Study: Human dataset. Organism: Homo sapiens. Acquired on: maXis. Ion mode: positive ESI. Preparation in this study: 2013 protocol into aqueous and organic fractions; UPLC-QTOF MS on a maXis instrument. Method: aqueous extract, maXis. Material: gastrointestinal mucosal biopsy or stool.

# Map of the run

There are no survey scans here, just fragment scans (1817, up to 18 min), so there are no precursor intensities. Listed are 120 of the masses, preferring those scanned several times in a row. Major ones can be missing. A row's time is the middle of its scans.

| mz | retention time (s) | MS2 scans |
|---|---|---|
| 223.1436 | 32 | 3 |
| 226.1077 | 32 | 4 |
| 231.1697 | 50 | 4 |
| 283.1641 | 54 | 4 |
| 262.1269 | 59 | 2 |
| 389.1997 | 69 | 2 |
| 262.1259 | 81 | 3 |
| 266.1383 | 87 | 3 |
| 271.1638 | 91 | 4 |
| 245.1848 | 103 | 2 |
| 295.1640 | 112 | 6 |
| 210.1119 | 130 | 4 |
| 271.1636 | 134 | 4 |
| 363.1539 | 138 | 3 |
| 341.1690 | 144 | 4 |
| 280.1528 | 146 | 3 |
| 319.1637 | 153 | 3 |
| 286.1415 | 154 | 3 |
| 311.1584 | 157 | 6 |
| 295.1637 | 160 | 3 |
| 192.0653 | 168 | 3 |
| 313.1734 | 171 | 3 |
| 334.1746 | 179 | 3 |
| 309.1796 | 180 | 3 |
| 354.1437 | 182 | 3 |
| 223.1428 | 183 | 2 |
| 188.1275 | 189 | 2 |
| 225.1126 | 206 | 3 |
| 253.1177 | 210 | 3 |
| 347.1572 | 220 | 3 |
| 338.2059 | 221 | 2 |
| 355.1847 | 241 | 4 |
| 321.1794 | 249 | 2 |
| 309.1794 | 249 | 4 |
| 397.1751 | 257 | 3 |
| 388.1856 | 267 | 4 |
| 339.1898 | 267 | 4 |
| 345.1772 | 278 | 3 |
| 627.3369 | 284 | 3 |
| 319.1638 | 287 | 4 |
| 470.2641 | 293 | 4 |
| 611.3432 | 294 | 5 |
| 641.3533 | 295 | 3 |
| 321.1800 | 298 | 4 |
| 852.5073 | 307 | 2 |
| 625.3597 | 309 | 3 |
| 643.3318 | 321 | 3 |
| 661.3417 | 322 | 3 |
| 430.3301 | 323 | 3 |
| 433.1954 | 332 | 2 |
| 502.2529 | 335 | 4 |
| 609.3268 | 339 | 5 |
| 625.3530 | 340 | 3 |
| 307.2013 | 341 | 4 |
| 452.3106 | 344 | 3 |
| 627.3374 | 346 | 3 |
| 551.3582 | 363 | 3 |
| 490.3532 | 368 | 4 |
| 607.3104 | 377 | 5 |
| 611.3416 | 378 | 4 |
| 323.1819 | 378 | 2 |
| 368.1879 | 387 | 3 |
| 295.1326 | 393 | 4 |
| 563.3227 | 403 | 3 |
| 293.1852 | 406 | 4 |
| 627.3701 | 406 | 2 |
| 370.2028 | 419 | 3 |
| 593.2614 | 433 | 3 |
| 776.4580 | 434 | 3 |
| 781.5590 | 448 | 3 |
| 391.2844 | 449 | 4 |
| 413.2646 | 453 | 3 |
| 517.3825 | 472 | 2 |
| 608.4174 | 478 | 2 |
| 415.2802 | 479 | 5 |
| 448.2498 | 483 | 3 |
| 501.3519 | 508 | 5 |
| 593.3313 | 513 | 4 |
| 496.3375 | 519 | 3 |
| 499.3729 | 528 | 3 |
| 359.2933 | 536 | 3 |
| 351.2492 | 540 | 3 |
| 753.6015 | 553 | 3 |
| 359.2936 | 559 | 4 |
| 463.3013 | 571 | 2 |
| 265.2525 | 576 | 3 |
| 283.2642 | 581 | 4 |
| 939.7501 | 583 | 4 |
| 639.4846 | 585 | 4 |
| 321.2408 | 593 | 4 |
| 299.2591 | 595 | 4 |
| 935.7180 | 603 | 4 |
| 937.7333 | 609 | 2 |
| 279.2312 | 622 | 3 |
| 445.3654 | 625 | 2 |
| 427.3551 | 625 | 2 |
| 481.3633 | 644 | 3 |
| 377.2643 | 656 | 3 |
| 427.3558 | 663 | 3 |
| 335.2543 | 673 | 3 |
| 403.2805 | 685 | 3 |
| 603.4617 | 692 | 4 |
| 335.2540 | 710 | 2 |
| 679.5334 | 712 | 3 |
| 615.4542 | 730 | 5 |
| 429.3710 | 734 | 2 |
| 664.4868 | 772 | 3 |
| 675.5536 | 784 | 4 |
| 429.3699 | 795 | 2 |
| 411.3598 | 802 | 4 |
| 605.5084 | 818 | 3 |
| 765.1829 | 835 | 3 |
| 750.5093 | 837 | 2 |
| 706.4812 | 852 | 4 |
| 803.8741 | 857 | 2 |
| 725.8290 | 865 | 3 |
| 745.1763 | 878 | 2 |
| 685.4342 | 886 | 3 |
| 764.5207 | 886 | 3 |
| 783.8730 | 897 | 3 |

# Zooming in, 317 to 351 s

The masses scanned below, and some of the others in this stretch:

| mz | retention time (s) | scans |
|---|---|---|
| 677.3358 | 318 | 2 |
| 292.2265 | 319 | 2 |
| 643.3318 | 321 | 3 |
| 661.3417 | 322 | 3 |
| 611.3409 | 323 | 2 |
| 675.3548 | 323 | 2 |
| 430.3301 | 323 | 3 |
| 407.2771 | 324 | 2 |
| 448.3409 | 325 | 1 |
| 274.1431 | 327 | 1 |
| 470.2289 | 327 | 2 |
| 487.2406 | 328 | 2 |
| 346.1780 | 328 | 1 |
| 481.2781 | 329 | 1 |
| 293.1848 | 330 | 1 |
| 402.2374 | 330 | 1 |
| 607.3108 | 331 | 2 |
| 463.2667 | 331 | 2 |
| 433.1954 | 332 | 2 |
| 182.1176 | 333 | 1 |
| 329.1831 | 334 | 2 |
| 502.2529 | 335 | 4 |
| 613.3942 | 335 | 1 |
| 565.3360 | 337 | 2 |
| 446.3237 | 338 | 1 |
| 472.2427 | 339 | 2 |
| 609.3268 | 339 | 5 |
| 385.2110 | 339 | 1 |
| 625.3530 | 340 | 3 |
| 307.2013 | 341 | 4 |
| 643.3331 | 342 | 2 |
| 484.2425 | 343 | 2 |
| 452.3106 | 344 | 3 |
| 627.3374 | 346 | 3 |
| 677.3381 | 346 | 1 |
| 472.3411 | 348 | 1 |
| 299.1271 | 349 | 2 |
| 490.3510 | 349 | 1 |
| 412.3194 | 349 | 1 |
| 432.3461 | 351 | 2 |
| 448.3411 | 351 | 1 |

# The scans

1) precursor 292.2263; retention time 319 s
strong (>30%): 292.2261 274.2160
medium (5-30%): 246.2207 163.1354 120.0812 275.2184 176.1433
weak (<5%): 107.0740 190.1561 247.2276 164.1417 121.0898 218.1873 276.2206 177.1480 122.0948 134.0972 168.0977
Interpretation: C18H30NO2+; most likely C18H29NO2 as [M+H]+. No structure assigned.
Peak formulas, by exact mass: 120.0812 = C8H10N+ | 163.1354 = C11H17N+• | 176.1433 = C12H18N+ | 246.2207 = C17H28N+ | 274.2160 = C18H28NO+ | 292.2261 = precursor

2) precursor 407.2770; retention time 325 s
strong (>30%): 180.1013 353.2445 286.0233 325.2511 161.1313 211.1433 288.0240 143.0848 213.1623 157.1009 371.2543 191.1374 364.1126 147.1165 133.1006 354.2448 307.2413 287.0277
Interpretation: Precursor loses 3 H2O to 353.2445. Low-mass fragments fit 157.1009 C12H13+, 147.1165 C11H15+, 143.0848 C11H11+, 133.1006 C10H13+. Formula: undetermined. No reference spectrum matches.

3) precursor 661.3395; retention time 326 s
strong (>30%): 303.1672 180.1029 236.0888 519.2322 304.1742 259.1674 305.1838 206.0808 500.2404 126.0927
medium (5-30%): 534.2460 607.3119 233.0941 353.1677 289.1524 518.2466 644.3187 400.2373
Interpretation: Precursor loses 3 H2O to 607.3119. Formula: undetermined. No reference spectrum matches.

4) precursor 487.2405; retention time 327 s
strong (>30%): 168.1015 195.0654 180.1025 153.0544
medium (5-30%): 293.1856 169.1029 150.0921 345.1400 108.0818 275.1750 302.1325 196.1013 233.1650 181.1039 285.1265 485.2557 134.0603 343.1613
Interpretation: Low-mass fragments fit 150.0921 C9H12NO+, 108.0818 C7H10N+. Formula: undetermined. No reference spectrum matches.

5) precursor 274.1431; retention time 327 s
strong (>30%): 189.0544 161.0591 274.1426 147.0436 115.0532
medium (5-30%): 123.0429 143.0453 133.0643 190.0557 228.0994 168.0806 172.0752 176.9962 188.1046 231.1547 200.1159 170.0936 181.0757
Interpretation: C16H20NO3+; most likely C16H19NO3 as [M+H]+. No structure assigned.
Peak formulas, by exact mass: 115.0532 = C9H7+ | 123.0429 = C7H7O2+ | 133.0643 = C9H9O+ | 147.0436 = C9H7O2+ | 161.0591 = C10H9O2+ | 168.0806 = C12H10N+ | 172.0752 = C11H10NO+ | 189.0544 = C11H9O3+ | 274.1426 = precursor
Possible structures for C16H19NO3 [M+H]+ (probability): O=C(C=CC=Cc1ccc(O)c(O)c1)N1CCCCC1, p=0.15 | none of these, p=0.85

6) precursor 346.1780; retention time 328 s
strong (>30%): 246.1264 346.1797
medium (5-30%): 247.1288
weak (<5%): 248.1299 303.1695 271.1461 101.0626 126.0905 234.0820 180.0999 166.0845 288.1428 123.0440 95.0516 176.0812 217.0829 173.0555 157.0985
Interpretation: Ion formula probably C23H24NO2+. A better scan would help confirm this.
Peak formulas, by exact mass: 246.1264 = C18H16N+ | 346.1797 = precursor

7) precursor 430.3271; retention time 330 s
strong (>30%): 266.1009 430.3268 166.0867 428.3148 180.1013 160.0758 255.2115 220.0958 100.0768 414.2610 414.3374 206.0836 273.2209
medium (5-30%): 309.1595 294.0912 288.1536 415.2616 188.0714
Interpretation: Formula: undetermined. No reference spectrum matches.

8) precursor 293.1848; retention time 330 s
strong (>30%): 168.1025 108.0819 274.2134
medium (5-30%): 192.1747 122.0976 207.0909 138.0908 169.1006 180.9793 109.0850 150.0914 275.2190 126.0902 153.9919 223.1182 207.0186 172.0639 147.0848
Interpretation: Ion formula probably C16H25N2O3+. Possibly formed in the source.

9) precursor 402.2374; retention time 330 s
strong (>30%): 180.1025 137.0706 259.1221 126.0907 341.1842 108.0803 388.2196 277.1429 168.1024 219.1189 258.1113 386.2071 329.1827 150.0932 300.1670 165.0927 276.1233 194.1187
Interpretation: Low-mass fragments fit 108.0803 C7H10N+. Formula: undetermined. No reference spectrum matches.

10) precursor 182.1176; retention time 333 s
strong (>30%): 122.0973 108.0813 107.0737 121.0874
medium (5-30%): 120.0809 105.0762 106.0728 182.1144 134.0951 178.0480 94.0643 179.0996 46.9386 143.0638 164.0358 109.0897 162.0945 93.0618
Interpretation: C10H16NO2+; most likely C10H15NO2 as [M+H]+. No structure assigned.
Peak formulas, by exact mass: 94.0643 = C6H8N+ | 107.0737 = C7H9N+• | 108.0813 = C7H10N+ | 120.0809 = C8H10N+ | 122.0973 = C8H12N+

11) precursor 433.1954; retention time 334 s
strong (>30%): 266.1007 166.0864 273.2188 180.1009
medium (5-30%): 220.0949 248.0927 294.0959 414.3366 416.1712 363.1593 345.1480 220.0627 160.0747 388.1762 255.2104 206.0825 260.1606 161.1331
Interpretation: Precursor loses NH3 to 416.1712, CH3NO to 388.1762. Low-mass fragments fit 161.1331 C12H17+. Formula: undetermined. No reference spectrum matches.

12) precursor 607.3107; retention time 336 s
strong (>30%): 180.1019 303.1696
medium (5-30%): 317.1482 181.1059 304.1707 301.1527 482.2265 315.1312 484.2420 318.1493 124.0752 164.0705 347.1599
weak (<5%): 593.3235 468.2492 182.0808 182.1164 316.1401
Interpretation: C33H43N4O7+; most likely C33H42N4O7 as [M+H]+. No structure assigned. Likely class: Tetrapyrroles and derivatives.
Peak formulas, by exact mass: 124.0752 = C7H10NO+ | 164.0705 = C9H10NO2+ | 180.1019 = C10H14NO2+ | 301.1527 = C17H21N2O3+ | 303.1696 = C17H23N2O3+ | 317.1482 = C17H21N2O4+ | 347.1599 = C18H23N2O5+ | 482.2265 = C26H32N3O6+ | 484.2420 = C26H34N3O6+

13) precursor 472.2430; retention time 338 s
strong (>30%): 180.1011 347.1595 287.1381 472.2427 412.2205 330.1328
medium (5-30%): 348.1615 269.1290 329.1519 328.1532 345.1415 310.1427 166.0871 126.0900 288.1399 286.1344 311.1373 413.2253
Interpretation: C25H34N3O6+; most likely C25H33N3O6 as [M+H]+. No structure assigned. Likely class: Tetrapyrroles and derivatives. A better scan would help confirm this.
Peak formulas, by exact mass: 166.0871 = C9H12NO2+ | 180.1011 = C10H14NO2+ | 269.1290 = C16H17N2O2+ | 287.1381 = C16H19N2O3+ | 310.1427 = C19H20NO3+ | 311.1373 = C18H19N2O3+ | 328.1532 = C19H22NO4+ | 329.1519 = C23H21O2+ | 330.1328 = C18H20NO5+ | 347.1595 = C18H23N2O5+ | 412.2205 = C23H30N3O4+ | 472.2427 = precursor

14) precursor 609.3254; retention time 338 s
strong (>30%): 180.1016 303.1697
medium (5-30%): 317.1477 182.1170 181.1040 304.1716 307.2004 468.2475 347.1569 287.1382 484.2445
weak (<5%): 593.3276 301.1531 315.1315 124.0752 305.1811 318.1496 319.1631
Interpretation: C33H45N4O7+; most likely C33H44N4O7 as [M+H]+. No structure assigned. Likely class: Tetrapyrroles and derivatives.
Peak formulas, by exact mass: 124.0752 = C7H10NO+ | 180.1016 = C10H14NO2+ | 182.1170 = C10H16NO2+ | 287.1382 = C16H19N2O3+ | 301.1531 = C17H21N2O3+ | 303.1697 = C17H23N2O3+ | 305.1811 = C12H25N4O5+ | 307.2004 = C17H27N2O3+ | 317.1477 = C17H21N2O4+ | 347.1569 = C13H23N4O7+ | 468.2475 = C26H34N3O5+ | 484.2445 = C26H34N3O6+

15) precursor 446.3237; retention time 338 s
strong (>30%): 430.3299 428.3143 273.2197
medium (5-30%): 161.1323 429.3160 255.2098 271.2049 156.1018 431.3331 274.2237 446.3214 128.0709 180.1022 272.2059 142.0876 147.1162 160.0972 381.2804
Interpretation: Composition C27H44NO4+; not identified further. Likely class: Steroids and steroid derivatives.
Peak formulas, by exact mass: 128.0709 = C6H10NO2+ | 147.1162 = C11H15+ | 156.1018 = C8H14NO2+ | 160.0972 = C7H14NO3+ | 161.1323 = C12H17+ | 180.1022 = C10H14NO2+ | 255.2098 = C19H27+ | 271.2049 = C19H27O+ | 273.2197 = C19H29O+ | 381.2804 = C26H37O2+ | 428.3143 = C27H42NO3+ | 446.3214 = precursor

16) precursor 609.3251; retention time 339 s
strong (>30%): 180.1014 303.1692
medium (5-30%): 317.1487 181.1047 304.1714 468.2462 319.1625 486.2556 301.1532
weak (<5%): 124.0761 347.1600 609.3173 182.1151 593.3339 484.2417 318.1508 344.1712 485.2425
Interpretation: C33H45N4O7+; most likely C33H44N4O7 as [M+H]+. No structure assigned. Likely class: Tetrapyrroles and derivatives.
Peak formulas, by exact mass: 124.0761 = C7H10NO+ | 180.1014 = C10H14NO2+ | 301.1532 = C17H21N2O3+ | 303.1692 = C17H23N2O3+ | 317.1487 = C17H21N2O4+ | 347.1600 = C18H23N2O5+ | 468.2462 = C26H34N3O5+

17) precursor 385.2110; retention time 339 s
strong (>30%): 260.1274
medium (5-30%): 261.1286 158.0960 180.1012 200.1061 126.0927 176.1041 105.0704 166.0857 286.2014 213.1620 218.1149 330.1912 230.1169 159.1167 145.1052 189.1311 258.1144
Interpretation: Ion formula probably C22H29N2O4+.
Peak formulas, by exact mass: 105.0704 = C8H9+ | 158.0960 = C11H12N+ | 159.1167 = C12H15+ | 166.0857 = C9H12NO2+ | 180.1012 = C10H14NO2+ | 200.1061 = C13H14NO+ | 230.1169 = C14H16NO2+ | 260.1274 = C15H18NO3+

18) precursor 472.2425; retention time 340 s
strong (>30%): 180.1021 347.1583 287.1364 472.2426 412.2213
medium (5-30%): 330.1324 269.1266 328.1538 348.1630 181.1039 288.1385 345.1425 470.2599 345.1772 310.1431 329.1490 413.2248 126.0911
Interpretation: C25H34N3O6+; most likely C25H33N3O6 as [M+H]+. No structure assigned. A better scan would help confirm this.
Peak formulas, by exact mass: 126.0911 = C7H12NO+ | 180.1021 = C10H14NO2+ | 269.1266 = C16H17N2O2+ | 287.1364 = C13H21NO6+• | 310.1431 = C19H20NO3+ | 328.1538 = C19H22NO4+ | 329.1490 = C18H21N2O4+ | 330.1324 = C18H20NO5+ | 345.1425 = C18H21N2O5+ | 347.1583 = C18H23N2O5+ | 412.2213 = C23H30N3O4+ | 472.2426 = precursor

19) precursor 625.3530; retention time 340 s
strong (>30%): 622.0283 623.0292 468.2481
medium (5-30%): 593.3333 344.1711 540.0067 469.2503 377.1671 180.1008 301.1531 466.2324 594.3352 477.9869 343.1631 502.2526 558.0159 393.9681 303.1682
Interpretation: Ion formula probably C34H49N4O7+. A better scan would help confirm this. Some main peaks are unassigned, so the spectrum may be mixed.

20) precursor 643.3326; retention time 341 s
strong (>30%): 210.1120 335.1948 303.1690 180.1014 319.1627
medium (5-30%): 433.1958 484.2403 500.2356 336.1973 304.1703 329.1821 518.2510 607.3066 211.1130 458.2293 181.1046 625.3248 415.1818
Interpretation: Precursor loses H2O to 625.3248. Formula candidates: C33H47N4O9+, score 0.16. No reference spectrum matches.

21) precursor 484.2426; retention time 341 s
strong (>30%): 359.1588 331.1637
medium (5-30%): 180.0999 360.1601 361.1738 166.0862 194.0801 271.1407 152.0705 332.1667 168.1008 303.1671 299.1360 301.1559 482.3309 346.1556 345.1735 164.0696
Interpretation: C26H34N3O6+; most likely C26H33N3O6 as [M+H]+. No structure assigned. Likely class: Tetrapyrroles and derivatives.
Peak formulas, by exact mass: 152.0705 = C8H10NO2+ | 164.0696 = C9H10NO2+ | 166.0862 = C9H12NO2+ | 168.1008 = C9H14NO2+ | 194.0801 = C10H12NO3+ | 271.1407 = C13H21NO5+• | 301.1559 = C17H21N2O3+ | 331.1637 = C18H23N2O4+ | 359.1588 = C19H23N2O5+ | 361.1738 = C19H25N2O5+

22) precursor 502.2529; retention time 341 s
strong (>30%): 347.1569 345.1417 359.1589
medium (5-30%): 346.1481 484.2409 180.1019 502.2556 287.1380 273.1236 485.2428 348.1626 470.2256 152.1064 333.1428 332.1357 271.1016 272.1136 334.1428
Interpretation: Ion formula probably C26H36N3O7+. A better scan would help confirm this.

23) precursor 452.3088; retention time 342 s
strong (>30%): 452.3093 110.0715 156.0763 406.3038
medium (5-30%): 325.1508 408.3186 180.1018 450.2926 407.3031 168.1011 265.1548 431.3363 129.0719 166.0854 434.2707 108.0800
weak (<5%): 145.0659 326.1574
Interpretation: C24H42N3O5+; most likely C24H41N3O5 as [M+H]+. No structure assigned. A better scan would help confirm this.
Peak formulas, by exact mass: 108.0800 = C7H10N+ | 110.0715 = C5H8N3+ | 156.0763 = C6H10N3O2+ | 166.0854 = C9H12NO2+ | 168.1011 = C9H14NO2+ | 180.1018 = C10H14NO2+ | 265.1548 = C14H21N2O3+ | 406.3038 = C23H40N3O3+ | 452.3093 = precursor

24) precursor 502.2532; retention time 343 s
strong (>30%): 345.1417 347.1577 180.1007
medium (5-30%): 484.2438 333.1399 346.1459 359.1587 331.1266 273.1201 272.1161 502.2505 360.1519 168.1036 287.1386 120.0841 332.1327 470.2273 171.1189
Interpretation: C26H36N3O7+; most likely C26H35N3O7 as [M+H]+. No structure assigned.

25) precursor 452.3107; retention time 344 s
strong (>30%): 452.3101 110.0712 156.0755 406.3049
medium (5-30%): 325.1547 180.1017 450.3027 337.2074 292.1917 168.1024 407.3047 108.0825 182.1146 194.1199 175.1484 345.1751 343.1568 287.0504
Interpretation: C24H42N3O5+; most likely C24H41N3O5 as [M+H]+. No structure assigned. Likely class: Carboxylic acids and derivatives.
Peak formulas, by exact mass: 110.0712 = C5H8N3+ | 156.0755 = C6H10N3O2+ | 168.1024 = C9H14NO2+ | 175.1484 = C13H19+ | 180.1017 = C10H14NO2+ | 182.1146 = C5H16N3O4+ | 292.1917 = C17H26NO3+ | 406.3049 = C23H40N3O3+ | 452.3101 = precursor
Possible structures for C24H41N3O5 [M+H]+ (probability): O=C(O)CCCCCCCCCCCCCCCCC(=O)NC(Cc1cnc[nH]1)C(=O)O (in silico), p=0.14 | none of these, p=0.86

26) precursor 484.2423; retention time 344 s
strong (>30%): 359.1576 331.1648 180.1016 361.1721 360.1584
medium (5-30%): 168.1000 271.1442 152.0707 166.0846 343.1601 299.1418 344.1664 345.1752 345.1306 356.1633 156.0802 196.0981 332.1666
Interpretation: Ion formula probably C26H34N3O6+. Possibly formed in the source.
Peak formulas, by exact mass: 152.0707 = C8H10NO2+ | 156.0802 = C11H10N+ | 180.1016 = C10H14NO2+ | 196.0981 = C13H12N2+• | 271.1442 = C16H19N2O2+ | 331.1648 = C18H23N2O4+ | 344.1664 = C23H22NO2+ | 356.1633 = C24H22NO2+ | 359.1576 = C19H23N2O5+

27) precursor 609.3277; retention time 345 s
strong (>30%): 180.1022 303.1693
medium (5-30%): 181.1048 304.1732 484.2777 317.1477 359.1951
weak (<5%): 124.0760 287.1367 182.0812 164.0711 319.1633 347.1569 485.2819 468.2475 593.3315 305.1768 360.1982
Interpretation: C33H45N4O7+; most likely C33H44N4O7 as [M+H]+. No structure assigned. Likely class: Tetrapyrroles and derivatives.
Peak formulas, by exact mass: 124.0760 = C7H10NO+ | 180.1022 = C10H14NO2+ | 303.1693 = C17H23N2O3+ | 317.1477 = C17H21N2O4+ | 359.1951 = C20H27N2O4+ | 484.2777 = C27H38N3O5+

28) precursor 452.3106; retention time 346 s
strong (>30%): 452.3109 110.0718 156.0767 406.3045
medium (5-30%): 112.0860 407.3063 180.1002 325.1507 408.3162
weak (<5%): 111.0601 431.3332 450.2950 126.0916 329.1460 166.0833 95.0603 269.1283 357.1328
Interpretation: C24H42N3O5+; most likely C24H41N3O5 as [M+H]+. No structure assigned. Likely class: Carboxylic acids and derivatives.
Peak formulas, by exact mass: 95.0603 = C5H7N2+ | 110.0718 = C5H8N3+ | 112.0860 = C5H10N3+ | 126.0916 = C7H12NO+ | 156.0767 = C6H10N3O2+ | 406.3045 = C23H40N3O3+ | 452.3109 = precursor
Possible structures for C24H41N3O5 [M+H]+ (probability): O=C(O)CCCCCCCCCCCCCCCCC(=O)NC(Cc1cnc[nH]1)C(=O)O (in silico), p=0.12 | O=C(CCCCCCCC1OC1CCCCCCCCO)NC(Cc1cnc[nH]1)C(=O)O (in silico), p=0.04 | none of these, p=0.84

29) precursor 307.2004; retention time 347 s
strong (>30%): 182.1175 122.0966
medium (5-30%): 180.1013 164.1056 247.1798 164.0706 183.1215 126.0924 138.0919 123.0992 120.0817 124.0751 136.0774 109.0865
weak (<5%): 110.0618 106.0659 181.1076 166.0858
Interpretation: Ion formula probably C17H27N2O3+.
Peak formulas, by exact mass: 106.0659 = C7H8N+ | 120.0817 = C8H10N+ | 122.0966 = C8H12N+ | 124.0751 = C7H10NO+ | 138.0919 = C8H12NO+ | 164.0706 = C9H10NO2+ | 166.0858 = C9H12NO2+ | 180.1013 = C10H14NO2+ | 182.1175 = C10H16NO2+ | 247.1798 = C15H23N2O+

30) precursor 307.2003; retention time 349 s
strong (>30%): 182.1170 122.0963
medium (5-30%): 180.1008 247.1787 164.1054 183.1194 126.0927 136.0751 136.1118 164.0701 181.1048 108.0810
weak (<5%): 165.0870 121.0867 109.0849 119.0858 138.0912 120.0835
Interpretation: Ion formula probably C17H27N2O3+.
Peak formulas, by exact mass: 108.0810 = C7H10N+ | 119.0858 = C9H11+ | 121.0867 = C5H13O3+ | 122.0963 = C8H12N+ | 136.0751 = C8H10NO+ | 136.1118 = C9H14N+ | 138.0912 = C8H12NO+ | 164.0701 = C9H10NO2+ | 180.1008 = C10H14NO2+ | 182.1170 = C10H16NO2+ | 247.1787 = C15H23N2O+

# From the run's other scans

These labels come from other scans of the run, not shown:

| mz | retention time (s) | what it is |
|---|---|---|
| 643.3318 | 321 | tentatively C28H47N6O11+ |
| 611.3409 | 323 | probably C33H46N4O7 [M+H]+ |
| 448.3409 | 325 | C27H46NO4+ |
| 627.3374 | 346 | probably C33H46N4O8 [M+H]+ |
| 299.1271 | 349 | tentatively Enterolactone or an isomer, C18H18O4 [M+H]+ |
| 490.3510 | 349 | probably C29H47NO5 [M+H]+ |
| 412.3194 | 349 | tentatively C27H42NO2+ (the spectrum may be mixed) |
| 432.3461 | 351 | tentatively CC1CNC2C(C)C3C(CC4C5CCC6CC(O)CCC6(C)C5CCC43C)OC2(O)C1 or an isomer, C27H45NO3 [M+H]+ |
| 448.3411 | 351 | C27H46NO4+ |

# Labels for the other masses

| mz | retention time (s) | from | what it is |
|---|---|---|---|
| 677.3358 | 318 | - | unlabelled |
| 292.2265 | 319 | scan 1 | probably C18H29NO2 [M+H]+ |
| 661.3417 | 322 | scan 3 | unlabelled |
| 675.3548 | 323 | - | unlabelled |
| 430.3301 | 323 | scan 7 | unlabelled |
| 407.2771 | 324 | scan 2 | unlabelled |
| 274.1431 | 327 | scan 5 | probably C16H19NO3 [M+H]+ |
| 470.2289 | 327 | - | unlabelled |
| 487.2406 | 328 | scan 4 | unlabelled |
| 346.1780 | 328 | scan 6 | tentatively C23H24NO2+ |
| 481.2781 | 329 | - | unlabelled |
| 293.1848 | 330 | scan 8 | tentatively C16H25N2O3+ |
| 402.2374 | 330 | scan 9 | unlabelled |
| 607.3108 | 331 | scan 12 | probably C33H42N4O7 [M+H]+ |
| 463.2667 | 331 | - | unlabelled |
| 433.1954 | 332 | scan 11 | unlabelled |
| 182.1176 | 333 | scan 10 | probably C10H15NO2 [M+H]+ |
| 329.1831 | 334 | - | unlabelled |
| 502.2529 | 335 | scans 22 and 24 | probably C26H35N3O7 [M+H]+ |
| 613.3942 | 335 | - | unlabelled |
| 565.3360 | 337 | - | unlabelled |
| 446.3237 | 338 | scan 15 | C27H44NO4+ |
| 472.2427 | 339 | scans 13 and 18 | probably C25H33N3O6 [M+H]+ |
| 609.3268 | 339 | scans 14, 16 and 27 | probably C33H44N4O7 [M+H]+ |
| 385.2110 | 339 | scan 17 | tentatively C22H29N2O4+ |
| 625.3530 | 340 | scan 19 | tentatively C34H49N4O7+ (the spectrum may be mixed) |
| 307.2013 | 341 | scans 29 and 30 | tentatively C17H27N2O3+ |
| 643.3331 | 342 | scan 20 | unlabelled |
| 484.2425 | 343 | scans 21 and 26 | probably C26H33N3O6 [M+H]+ |
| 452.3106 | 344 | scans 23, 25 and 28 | probably C24H41N3O5 [M+H]+ |
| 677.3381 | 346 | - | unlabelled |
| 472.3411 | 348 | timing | probably [M+H-H2O]+ of the molecule that gives 490.3510 (C29H47NO5) |

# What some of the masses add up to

- At 349 s, 2 masses probably come from one molecule, C29H47NO5: 490.3510 [M+H]+ and 472.3411 [M+H-H2O]+.